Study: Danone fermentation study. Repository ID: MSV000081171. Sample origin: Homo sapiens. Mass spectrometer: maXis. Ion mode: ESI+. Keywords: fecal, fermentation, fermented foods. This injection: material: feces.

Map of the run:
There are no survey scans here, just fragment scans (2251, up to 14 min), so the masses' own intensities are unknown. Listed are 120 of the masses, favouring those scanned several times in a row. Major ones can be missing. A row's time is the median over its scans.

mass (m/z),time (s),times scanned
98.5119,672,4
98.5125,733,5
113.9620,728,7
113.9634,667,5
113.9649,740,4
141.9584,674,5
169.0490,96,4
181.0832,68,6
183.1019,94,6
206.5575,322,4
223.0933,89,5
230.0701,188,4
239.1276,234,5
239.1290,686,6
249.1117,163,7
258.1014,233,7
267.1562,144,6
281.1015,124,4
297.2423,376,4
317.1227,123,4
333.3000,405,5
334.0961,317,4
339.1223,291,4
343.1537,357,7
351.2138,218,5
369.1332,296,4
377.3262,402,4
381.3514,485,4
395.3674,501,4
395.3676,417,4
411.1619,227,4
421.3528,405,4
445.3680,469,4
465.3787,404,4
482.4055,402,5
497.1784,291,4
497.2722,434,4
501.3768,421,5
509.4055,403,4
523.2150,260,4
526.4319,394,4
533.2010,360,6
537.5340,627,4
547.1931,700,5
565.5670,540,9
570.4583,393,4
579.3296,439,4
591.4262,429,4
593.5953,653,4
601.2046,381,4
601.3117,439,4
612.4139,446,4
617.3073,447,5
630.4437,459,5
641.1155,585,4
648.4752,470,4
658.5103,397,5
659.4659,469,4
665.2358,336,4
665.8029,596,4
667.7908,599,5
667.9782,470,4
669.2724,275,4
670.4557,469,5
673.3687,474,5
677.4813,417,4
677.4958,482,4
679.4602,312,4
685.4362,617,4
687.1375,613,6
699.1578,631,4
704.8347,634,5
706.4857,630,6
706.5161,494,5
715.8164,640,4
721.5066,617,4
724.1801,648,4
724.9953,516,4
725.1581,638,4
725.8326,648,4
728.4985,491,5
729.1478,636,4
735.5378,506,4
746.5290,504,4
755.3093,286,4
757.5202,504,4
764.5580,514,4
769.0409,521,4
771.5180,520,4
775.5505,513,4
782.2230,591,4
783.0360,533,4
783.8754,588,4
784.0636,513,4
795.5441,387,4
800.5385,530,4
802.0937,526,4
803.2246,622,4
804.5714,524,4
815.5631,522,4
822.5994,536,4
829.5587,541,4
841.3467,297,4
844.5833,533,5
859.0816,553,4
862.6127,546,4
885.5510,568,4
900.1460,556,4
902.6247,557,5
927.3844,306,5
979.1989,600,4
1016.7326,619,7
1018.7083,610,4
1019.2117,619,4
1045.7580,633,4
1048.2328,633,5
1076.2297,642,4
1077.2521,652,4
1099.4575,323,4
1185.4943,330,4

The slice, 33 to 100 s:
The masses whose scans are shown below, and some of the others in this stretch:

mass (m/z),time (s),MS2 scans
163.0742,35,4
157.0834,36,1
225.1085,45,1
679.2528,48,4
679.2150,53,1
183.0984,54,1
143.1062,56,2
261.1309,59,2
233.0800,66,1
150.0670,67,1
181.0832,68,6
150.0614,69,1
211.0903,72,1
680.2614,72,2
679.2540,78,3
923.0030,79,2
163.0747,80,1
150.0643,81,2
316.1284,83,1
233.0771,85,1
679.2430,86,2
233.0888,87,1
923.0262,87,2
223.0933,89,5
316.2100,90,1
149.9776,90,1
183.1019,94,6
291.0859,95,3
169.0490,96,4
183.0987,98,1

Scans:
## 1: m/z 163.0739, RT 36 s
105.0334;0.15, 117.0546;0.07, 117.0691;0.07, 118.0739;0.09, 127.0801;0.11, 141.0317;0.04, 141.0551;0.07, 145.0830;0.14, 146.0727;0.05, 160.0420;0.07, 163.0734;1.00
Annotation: Ion formula probably C8H12NaO2+. This scan alone may not settle the call.

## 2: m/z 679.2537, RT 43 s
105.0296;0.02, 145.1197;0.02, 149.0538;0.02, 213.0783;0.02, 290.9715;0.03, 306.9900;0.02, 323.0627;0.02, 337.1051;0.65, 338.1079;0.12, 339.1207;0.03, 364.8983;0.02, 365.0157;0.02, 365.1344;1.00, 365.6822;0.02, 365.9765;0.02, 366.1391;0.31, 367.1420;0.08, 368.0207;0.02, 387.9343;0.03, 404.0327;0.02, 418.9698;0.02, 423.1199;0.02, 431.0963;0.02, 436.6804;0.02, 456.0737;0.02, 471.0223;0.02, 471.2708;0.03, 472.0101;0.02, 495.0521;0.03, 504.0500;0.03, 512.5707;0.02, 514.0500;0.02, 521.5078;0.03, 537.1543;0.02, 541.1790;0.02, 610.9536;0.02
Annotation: Not annotated.

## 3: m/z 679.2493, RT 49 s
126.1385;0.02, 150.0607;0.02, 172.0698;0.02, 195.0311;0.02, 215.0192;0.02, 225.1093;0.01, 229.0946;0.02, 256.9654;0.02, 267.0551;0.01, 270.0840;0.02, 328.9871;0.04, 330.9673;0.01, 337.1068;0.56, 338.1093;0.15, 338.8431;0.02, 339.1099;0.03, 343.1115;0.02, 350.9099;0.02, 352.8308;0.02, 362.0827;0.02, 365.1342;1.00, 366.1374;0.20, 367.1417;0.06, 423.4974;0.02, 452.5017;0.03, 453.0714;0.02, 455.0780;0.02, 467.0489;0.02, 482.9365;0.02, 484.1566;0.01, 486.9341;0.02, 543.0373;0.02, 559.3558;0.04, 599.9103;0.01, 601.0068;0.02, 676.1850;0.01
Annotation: Ranked ion formulas (unconfirmed): C35H39N2O12+, score 0.11.

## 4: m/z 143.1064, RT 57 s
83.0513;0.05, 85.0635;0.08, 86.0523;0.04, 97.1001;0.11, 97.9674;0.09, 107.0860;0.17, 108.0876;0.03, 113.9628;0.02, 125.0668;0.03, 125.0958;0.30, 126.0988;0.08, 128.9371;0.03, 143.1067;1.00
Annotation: Likely formula C8H14O2 ([M+H]+, ion C8H15O2+). This scan alone may not settle the call. (p = 0.74).
Annotated peaks:
97.1001: C7H13+ (CH2O2 lost)
107.0860: C8H11+ (2 H2O lost)
125.0958: C8H13O+ (H2O lost)
143.1067: C8H15O2+ precursor

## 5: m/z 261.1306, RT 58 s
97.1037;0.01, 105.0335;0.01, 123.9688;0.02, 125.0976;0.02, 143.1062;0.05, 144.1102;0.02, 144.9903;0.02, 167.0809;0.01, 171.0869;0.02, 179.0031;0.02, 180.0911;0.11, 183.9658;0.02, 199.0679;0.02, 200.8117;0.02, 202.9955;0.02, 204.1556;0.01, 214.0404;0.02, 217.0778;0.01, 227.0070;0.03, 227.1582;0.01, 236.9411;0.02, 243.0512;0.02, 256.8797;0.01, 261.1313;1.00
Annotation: Ion formula probably C10H22NaO6+. Another ion of the same compound would help confirm this.

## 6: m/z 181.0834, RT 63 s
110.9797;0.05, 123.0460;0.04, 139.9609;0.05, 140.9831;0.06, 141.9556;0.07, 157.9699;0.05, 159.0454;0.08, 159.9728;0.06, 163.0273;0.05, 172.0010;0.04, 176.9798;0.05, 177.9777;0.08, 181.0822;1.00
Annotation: Reads as inorganic or metal-containing ion. This scan alone may not settle the call. (p = 0.78)

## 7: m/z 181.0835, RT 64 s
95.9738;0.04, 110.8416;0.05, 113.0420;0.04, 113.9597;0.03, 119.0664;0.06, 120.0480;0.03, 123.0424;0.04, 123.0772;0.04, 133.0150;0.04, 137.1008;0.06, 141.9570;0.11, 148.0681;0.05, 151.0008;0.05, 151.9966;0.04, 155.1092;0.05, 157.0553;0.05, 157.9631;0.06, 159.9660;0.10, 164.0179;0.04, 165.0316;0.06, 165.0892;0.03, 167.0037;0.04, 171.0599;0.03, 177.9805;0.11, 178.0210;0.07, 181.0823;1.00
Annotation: Reads as inorganic or metal-containing ion. This scan alone may not settle the call. (p = 0.78)

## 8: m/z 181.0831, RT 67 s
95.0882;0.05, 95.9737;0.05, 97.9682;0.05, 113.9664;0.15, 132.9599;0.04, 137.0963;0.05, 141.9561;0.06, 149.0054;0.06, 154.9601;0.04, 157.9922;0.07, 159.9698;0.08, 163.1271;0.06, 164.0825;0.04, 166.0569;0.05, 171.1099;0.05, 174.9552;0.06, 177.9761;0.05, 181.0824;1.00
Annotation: Reads as inorganic or metal-containing ion. This scan alone may not settle the call. (p = 0.76)

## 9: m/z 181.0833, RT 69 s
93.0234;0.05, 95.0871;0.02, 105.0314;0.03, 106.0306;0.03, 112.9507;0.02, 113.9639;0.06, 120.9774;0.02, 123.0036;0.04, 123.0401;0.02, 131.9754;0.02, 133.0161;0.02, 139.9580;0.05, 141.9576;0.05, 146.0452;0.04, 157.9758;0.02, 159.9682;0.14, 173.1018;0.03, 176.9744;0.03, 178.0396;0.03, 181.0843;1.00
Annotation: Reads as inorganic or metal-containing ion. This scan alone may not settle the call. (p = 0.78)

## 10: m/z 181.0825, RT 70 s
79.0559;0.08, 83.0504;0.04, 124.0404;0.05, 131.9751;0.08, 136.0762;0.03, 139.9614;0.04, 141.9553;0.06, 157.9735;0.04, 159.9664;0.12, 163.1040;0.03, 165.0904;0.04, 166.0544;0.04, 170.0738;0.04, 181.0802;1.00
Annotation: Reads as inorganic or metal-containing ion. This scan alone may not settle the call. (p = 0.61)

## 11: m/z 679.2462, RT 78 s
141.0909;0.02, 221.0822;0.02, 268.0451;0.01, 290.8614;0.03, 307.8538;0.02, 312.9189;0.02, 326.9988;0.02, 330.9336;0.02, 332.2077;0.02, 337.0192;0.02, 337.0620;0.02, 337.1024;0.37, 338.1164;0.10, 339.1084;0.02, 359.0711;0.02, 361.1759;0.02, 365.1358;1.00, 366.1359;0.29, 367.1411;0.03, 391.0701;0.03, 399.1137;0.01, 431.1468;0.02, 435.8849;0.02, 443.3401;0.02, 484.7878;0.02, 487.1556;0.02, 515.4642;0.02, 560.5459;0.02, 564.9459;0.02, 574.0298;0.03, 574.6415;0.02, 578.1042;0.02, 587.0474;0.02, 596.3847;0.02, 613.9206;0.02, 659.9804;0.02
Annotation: Ion formula probably C35H35N8O5S+. This scan alone may not settle the call. (p = 0.71).
Ranked candidates for C35H34N8O5S [M+H]+:
[C-]#[N+]C(=Cc1cc2c(s1)-c1ccc(N(C)CCOC(=O)NCc3ccc(COc4nc(N)nc5nc[nH]c45)cc3)cc1C2(C)C)C(=O)OC 19%
COC(=O)C(C#N)=Cc1cc2c(s1)-c1ccc(N(C)CCOC(=O)NCc3ccc(COc4nc(N)nc5nc[nH]c45)cc3)cc1C2(C)C 7%
not listed 74%

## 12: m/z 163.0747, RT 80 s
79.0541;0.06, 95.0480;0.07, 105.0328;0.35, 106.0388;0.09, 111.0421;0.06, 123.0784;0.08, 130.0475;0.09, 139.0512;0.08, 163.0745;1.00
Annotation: Likely formula C10H10O2 ([M+H]+, ion C10H11O2+).

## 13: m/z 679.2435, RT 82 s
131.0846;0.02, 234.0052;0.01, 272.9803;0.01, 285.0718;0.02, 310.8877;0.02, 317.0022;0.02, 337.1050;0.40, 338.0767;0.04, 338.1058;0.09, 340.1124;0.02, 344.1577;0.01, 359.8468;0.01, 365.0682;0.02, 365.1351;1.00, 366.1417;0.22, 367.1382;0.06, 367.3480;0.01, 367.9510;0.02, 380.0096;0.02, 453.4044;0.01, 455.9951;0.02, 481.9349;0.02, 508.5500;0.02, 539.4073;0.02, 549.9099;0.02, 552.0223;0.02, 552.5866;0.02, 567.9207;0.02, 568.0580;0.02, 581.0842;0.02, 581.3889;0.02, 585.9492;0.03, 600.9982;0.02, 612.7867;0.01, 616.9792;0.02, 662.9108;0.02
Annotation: Likely formula C35H34N8O5S ([M+H]+, ion C35H35N8O5S+). This scan alone may not settle the call. (p = 0.75).
Ranked candidates for C35H34N8O5S [M+H]+:
[C-]#[N+]C(=Cc1cc2c(s1)-c1ccc(N(C)CCOC(=O)NCc3ccc(COc4nc(N)nc5nc[nH]c45)cc3)cc1C2(C)C)C(=O)OC 22%
COC(=O)C(C#N)=Cc1cc2c(s1)-c1ccc(N(C)CCOC(=O)NCc3ccc(COc4nc(N)nc5nc[nH]c45)cc3)cc1C2(C)C 8%
not listed 70%

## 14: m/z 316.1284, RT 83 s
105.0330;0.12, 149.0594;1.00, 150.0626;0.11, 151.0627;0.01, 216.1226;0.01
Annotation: Ranked ion formulas (unconfirmed): C16H18N3O4+, score 0.75. The first would be C16H17N3O4 as [M+H]+. Under C16H18N3O4+: peaks explained: 149.0594 C9H9O2+, 105.0330 C7H5O+.

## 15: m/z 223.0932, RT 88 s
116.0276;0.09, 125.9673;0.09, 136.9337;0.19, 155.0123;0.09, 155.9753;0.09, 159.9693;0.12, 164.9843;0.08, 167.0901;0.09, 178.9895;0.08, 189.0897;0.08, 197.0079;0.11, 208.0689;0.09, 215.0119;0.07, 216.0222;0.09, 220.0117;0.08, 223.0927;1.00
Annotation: Ion formula probably C10H16NaO4+. This scan alone may not settle the call.

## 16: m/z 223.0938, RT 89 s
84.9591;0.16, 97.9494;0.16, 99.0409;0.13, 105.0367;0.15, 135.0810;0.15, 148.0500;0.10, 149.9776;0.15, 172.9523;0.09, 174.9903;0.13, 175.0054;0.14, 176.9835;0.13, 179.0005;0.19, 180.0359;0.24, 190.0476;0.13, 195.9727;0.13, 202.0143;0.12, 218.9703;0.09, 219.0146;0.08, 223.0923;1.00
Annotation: Ion formula probably C10H16NaO4+. This scan alone may not settle the call. Some main peaks are unassigned, so the spectrum may be mixed.

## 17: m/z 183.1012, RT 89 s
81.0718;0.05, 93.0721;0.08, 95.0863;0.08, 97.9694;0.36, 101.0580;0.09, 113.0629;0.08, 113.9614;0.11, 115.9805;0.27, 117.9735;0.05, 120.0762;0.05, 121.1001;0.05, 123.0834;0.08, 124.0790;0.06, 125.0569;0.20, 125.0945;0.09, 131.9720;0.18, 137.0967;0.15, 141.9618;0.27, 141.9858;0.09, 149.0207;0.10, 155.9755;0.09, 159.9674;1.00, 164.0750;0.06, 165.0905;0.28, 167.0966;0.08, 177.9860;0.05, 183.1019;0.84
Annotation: The ion is C10H15O3+. This scan alone may not settle the call. Some main peaks are unassigned, so the spectrum may be mixed.

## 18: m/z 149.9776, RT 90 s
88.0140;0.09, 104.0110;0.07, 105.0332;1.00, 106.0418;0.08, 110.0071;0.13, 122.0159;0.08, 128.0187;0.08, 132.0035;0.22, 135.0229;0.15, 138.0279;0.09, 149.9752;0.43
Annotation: Ion formula probably C4H5ClNOS+.

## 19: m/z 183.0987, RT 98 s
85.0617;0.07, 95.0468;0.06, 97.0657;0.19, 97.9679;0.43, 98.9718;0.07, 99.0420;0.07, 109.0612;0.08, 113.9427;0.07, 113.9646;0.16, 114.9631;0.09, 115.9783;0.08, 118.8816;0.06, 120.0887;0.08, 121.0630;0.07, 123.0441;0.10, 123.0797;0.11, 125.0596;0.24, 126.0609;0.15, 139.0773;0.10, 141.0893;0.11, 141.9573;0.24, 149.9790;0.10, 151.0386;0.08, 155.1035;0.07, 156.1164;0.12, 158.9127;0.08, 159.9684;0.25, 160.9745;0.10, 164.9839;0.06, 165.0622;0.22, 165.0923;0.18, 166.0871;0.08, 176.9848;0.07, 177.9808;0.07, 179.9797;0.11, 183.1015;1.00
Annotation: Mass differences fit CO to 155.1035. Low-mass fragments fit 125.0596 C7H9O2+, 123.0441 C7H7O2+.

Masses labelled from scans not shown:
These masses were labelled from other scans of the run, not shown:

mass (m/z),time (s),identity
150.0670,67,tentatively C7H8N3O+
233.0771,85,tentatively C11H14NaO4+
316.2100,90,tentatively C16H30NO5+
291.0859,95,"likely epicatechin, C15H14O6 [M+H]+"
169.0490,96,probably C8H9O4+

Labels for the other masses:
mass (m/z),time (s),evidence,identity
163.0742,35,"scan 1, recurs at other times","tentatively C8H12NaO2+ (perhaps background, or a peak's tail)"
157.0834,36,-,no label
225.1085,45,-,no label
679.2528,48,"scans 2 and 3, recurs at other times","no label (perhaps background, or a peak's tail)"
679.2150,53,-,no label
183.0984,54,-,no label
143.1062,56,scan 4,probably C8H14O2 [M+H]+
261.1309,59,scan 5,tentatively C10H22NaO6+
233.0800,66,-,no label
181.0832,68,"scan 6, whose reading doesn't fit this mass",no label
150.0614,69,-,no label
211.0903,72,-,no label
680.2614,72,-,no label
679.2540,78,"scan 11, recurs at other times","tentatively C35H35N8O5S+ (perhaps background, or a peak's tail)"
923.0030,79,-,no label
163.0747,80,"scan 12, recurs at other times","probably C10H10O2 [M+H]+ (perhaps background, or a peak's tail)"
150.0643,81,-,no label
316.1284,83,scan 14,no label
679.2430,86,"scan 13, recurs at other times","probably C35H34N8O5S [M+H]+ (perhaps background, or a peak's tail)"
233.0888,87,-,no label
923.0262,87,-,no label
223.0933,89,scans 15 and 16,tentatively C10H16NaO4+
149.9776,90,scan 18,tentatively C4H5ClNOS+
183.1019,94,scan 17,probably C10H15O3+ (the spectrum may be mixed)
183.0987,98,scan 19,no label